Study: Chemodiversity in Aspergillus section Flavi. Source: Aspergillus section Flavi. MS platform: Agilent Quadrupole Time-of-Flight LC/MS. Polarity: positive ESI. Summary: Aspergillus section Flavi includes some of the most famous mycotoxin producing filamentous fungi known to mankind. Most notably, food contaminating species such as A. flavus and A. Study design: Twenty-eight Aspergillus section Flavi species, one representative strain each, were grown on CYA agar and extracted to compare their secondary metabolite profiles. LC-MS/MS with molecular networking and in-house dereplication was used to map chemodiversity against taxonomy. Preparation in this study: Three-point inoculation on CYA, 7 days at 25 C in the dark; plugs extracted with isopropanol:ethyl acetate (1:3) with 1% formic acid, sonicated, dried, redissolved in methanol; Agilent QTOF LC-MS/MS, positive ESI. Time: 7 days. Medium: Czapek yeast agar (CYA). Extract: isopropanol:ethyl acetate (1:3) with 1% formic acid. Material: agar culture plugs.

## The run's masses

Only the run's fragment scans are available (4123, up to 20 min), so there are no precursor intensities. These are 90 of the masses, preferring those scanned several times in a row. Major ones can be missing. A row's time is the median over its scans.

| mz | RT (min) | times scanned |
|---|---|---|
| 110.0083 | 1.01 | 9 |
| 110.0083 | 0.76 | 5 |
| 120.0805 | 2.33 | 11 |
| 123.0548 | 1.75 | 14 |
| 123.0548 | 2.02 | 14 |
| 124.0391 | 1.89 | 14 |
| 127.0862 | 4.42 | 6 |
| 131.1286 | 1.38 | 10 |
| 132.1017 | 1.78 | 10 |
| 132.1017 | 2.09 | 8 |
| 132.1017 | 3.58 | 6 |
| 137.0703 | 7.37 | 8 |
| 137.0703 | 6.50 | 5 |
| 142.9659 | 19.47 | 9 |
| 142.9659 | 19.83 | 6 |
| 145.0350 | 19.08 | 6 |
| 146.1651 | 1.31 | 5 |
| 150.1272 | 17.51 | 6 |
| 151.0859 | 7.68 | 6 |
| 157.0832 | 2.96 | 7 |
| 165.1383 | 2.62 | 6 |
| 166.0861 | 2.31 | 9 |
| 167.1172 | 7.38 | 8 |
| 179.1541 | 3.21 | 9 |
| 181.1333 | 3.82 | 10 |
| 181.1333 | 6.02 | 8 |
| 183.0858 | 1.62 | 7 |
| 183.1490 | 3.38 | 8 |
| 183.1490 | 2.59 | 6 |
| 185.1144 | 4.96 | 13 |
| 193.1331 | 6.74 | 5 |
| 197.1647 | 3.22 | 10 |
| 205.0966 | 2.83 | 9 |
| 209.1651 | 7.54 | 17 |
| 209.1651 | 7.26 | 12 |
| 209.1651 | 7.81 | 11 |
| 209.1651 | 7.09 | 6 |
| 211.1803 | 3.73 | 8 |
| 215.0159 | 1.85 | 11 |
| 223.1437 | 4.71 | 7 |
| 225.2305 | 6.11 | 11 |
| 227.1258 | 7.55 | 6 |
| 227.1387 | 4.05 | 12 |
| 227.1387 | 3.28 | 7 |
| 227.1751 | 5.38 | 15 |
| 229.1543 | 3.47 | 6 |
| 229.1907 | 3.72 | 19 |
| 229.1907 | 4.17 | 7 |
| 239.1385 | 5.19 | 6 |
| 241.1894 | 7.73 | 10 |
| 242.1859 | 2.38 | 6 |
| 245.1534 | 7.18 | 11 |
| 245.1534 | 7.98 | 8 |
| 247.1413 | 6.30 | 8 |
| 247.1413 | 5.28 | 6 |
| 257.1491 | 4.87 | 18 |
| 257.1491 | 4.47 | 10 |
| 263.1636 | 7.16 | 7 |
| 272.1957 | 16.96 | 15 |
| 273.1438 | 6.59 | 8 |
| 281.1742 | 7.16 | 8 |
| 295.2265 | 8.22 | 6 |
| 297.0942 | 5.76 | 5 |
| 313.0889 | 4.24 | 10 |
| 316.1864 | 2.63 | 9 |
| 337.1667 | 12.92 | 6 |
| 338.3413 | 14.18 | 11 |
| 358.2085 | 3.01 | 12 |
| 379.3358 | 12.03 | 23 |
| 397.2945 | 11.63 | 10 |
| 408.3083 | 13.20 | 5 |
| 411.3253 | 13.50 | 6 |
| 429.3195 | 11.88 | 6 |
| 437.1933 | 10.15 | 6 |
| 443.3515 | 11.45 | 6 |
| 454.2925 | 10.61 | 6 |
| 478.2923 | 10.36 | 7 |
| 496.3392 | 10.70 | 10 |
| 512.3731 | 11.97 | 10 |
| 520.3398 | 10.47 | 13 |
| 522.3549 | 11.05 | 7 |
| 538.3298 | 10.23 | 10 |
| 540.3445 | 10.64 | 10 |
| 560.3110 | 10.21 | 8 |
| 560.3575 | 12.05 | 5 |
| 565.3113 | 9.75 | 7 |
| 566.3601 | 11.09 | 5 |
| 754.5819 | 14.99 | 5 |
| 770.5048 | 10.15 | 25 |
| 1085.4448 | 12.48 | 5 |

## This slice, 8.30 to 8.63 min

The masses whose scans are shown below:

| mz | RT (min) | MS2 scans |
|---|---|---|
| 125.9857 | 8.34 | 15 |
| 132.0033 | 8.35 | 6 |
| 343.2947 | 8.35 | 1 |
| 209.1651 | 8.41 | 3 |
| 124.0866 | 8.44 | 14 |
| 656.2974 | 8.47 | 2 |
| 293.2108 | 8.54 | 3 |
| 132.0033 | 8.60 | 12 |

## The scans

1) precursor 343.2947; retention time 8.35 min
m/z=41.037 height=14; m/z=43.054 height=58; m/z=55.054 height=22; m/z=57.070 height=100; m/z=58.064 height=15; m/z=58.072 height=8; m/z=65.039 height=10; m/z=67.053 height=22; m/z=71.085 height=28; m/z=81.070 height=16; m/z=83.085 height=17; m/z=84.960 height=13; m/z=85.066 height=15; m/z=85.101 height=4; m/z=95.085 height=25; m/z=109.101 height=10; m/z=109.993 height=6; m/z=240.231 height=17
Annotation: C19H38N2O3, [M+H]+: Lauramidopropyl betaine or an isomer (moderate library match). CCCCCCCCCCCC(=O)NCCC[N+](C)(C)CC(=O)[O-] Chain, branch and double-bond positions are not determined.
Peaks: m/z 43.054 C3H7+ | m/z 55.054 C4H7+ | m/z 57.070 C4H9+ | m/z 58.064 C3H8N+ | m/z 67.053 C5H7+ | m/z 71.085 C5H11+ | m/z 81.070 C6H9+ | m/z 83.085 C6H11+ | m/z 85.101 C6H13+ | m/z 95.085 C7H11+ | m/z 109.101 C8H13+ | m/z 240.231 C15H30NO+

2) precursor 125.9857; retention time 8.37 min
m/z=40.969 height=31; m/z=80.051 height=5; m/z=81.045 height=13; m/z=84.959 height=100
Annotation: Likely inorganic or metal-containing ion. Confidence 0.80.

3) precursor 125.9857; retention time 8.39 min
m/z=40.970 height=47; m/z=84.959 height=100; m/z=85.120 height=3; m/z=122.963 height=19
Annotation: Likely inorganic or metal-containing ion. Confidence 0.65.

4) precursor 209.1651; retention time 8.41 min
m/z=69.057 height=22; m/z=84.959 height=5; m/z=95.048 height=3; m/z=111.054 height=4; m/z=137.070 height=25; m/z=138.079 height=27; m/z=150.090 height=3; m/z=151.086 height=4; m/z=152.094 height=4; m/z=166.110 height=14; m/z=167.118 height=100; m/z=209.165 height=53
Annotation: [M+H]+ of C12H20N2O; a weak lead is Deoxyaspergillic acid, CCC(C)c1cnc(CC(C)C)c(=O)[nH]1 or something close to it. Confidence 0.50. Class: Diazines.
Possible structures for C12H20N2O [M+H]+ (probability): Deoxyaspergillic acid, CCC(C)c1cnc(CC(C)C)c(=O)[nH]1 (0.23) | 5-sec-Butyl-2-isopropyl-3-methoxypyrazine, CCC(C)c1cnc(C(C)C)c(OC)n1 (0.11) | 5-Isobutyl-2-isopropyl-3-methoxypyrazine, COc1nc(CC(C)C)cnc1C(C)C (0.10) | 3,6-Di-sec-butyl-2(1H)-pyrazinone, CCC(C)c1cnc(C(C)CC)c(=O)[nH]1 (0.05) | other (0.51)
Peaks: m/z 137.070 C7H9N2O+ (C5H12 lost) | m/z 138.079 C7H10N2O+• | m/z 166.110 C9H14N2O+• | m/z 167.118 C9H15N2O+ (C3H6 lost) | m/z 209.165 C12H21N2O+ precursor

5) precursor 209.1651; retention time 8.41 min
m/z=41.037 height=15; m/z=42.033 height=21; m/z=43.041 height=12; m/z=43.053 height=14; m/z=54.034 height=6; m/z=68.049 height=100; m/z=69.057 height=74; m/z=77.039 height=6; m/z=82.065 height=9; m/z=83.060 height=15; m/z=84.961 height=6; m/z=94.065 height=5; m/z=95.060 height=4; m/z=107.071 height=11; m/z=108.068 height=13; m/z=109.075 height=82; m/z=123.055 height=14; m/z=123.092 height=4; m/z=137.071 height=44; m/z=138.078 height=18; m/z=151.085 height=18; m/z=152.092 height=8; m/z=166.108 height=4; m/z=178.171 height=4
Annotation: Likely formula C12H20N2O ([M+H]+, ion C12H21N2O+). Confidence 0.72.
Peaks: m/z 42.033 C2H4N+ | m/z 43.053 C3H7+ | m/z 54.034 C3H4N+ | m/z 68.049 C4H6N+ | m/z 77.039 C6H5+ | m/z 82.065 C5H8N+ | m/z 83.060 C4H7N2+ | m/z 94.065 C6H8N+ | m/z 95.060 C5H7N2+ | m/z 108.068 C6H8N2+• | m/z 109.075 C6H9N2+ | m/z 123.055 C6H7N2O+ (C6H14 lost) | m/z 123.092 C7H11N2+ (C5H10O lost) | m/z 137.071 C7H9N2O+ (C5H12 lost) | m/z 138.078 C7H10N2O+•

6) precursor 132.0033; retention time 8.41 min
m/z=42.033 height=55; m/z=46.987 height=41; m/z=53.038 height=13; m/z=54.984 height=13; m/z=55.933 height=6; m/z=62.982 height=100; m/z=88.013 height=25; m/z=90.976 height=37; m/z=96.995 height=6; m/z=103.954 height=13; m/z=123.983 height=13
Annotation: Likely inorganic or metal-containing ion. Confidence 0.80.

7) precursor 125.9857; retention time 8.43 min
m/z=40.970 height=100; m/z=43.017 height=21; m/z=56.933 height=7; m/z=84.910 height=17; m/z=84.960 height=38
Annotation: Likely inorganic or metal-containing ion. Confidence 0.80.

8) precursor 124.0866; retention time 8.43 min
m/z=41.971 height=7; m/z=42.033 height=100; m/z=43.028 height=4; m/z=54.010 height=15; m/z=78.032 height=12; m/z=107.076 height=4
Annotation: The ion is C6H10N3+. This scan alone may not settle the call.

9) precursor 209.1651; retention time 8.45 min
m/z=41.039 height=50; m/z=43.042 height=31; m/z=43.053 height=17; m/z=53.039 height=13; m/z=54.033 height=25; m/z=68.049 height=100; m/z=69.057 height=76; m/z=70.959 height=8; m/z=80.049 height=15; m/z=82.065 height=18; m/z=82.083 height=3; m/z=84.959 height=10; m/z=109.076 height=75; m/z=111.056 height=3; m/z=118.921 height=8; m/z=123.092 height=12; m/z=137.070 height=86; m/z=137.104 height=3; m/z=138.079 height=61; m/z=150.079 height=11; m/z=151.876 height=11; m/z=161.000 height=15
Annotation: Likely formula C12H20N2O ([M+H]+, ion C12H21N2O+). Confidence 0.73.
Peaks: m/z 41.039 C3H5+ | m/z 53.039 C4H5+ | m/z 54.033 C3H4N+ | m/z 68.049 C4H6N+ | m/z 80.049 C5H6N+ | m/z 82.065 C5H8N+ | m/z 109.076 C6H9N2+ | m/z 123.092 C7H11N2+ (C5H10O lost) | m/z 137.070 C7H9N2O+ (C5H12 lost) | m/z 138.079 C7H10N2O+•

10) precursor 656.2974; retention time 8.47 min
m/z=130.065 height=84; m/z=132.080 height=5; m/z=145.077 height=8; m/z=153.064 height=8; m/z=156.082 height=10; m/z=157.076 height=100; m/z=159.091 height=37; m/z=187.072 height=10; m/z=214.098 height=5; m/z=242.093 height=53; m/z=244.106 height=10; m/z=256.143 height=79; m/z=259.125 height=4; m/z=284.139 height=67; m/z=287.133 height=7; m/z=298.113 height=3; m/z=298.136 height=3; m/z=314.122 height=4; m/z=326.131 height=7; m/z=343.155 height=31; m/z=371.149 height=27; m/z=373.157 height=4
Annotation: Small ions: 159.091 C10H11N2+, 157.076 C10H9N2+, 132.080 C9H10N+, 130.065 C9H8N+.

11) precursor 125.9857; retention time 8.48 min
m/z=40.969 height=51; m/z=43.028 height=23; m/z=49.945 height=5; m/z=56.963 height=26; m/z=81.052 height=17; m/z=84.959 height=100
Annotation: Likely inorganic or metal-containing ion. Confidence 0.80.

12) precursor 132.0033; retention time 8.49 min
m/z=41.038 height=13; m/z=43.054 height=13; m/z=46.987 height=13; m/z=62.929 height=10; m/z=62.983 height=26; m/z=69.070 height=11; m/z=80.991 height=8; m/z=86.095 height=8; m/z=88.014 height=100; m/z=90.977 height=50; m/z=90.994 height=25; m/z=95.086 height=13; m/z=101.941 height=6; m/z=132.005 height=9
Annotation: Likely inorganic or metal-containing ion. This scan alone may not settle the call. Confidence 0.78.

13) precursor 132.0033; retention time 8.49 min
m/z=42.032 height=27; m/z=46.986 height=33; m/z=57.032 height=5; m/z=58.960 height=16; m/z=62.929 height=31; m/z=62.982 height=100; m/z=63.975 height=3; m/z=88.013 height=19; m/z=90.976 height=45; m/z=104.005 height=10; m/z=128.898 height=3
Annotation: Likely inorganic or metal-containing ion. Confidence 0.80.

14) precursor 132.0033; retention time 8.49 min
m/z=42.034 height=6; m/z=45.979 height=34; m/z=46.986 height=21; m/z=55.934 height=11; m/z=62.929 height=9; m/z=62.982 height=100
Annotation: Likely inorganic or metal-containing ion. Confidence 0.80.

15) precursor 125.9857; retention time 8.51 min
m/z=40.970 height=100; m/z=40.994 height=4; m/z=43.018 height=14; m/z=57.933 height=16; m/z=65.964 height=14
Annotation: Likely inorganic or metal-containing ion. Confidence 0.65.

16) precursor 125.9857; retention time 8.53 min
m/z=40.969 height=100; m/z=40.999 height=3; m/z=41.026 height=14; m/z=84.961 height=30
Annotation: Likely inorganic or metal-containing ion. Confidence 0.65.

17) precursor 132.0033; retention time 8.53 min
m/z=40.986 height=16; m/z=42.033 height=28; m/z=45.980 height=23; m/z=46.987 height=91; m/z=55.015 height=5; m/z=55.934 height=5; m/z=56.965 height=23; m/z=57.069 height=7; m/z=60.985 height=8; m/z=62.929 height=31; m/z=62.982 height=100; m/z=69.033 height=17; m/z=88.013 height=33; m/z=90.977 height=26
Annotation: Likely inorganic or metal-containing ion. Confidence 0.80.

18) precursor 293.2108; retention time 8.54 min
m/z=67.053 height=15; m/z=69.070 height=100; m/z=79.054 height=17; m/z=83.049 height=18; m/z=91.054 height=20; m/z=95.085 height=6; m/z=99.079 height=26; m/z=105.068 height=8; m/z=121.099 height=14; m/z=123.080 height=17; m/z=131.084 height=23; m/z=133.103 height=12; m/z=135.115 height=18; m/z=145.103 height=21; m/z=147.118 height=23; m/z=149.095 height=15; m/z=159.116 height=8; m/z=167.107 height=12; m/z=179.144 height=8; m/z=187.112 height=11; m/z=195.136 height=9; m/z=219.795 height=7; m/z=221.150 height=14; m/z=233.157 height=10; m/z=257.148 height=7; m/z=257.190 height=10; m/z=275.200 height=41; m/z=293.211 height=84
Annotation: The ion is C18H29O3+. Confidence 1.00.
Peaks: m/z 67.053 C5H7+ | m/z 69.070 C5H9+ | m/z 79.054 C6H7+ | m/z 83.049 C5H7O+ | m/z 91.054 C7H7+ | m/z 95.085 C7H11+ | m/z 123.080 C8H11O+ | m/z 149.095 C10H13O+ | m/z 159.116 C12H15+ | m/z 167.107 C10H15O2+ | m/z 257.190 C18H25O+ (2 H2O lost) | m/z 275.200 C18H27O2+ (H2O lost) | m/z 293.211 C18H29O3+ precursor

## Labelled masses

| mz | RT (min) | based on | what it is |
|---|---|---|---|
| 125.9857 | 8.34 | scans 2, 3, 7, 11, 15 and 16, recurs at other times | probably an inorganic or metal-containing ion (perhaps background, or a peak's tail) |
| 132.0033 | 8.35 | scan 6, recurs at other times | probably an inorganic or metal-containing ion (perhaps background, or a peak's tail) |
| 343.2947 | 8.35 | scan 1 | tentatively Lauramidopropyl betaine or an isomer, C19H38N2O3 [M+H]+, usually a lab contaminant |
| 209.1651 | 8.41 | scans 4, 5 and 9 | tentatively Deoxyaspergillic acid or an isomer, C12H20N2O [M+H]+ |
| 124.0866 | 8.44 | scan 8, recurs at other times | probably C6H10N3+ (perhaps background, or a peak's tail) |
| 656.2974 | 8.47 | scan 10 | not assigned |
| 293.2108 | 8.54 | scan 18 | C18H29O3+ |
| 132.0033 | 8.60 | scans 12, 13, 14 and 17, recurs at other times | probably an inorganic or metal-containing ion (perhaps background, or a peak's tail) |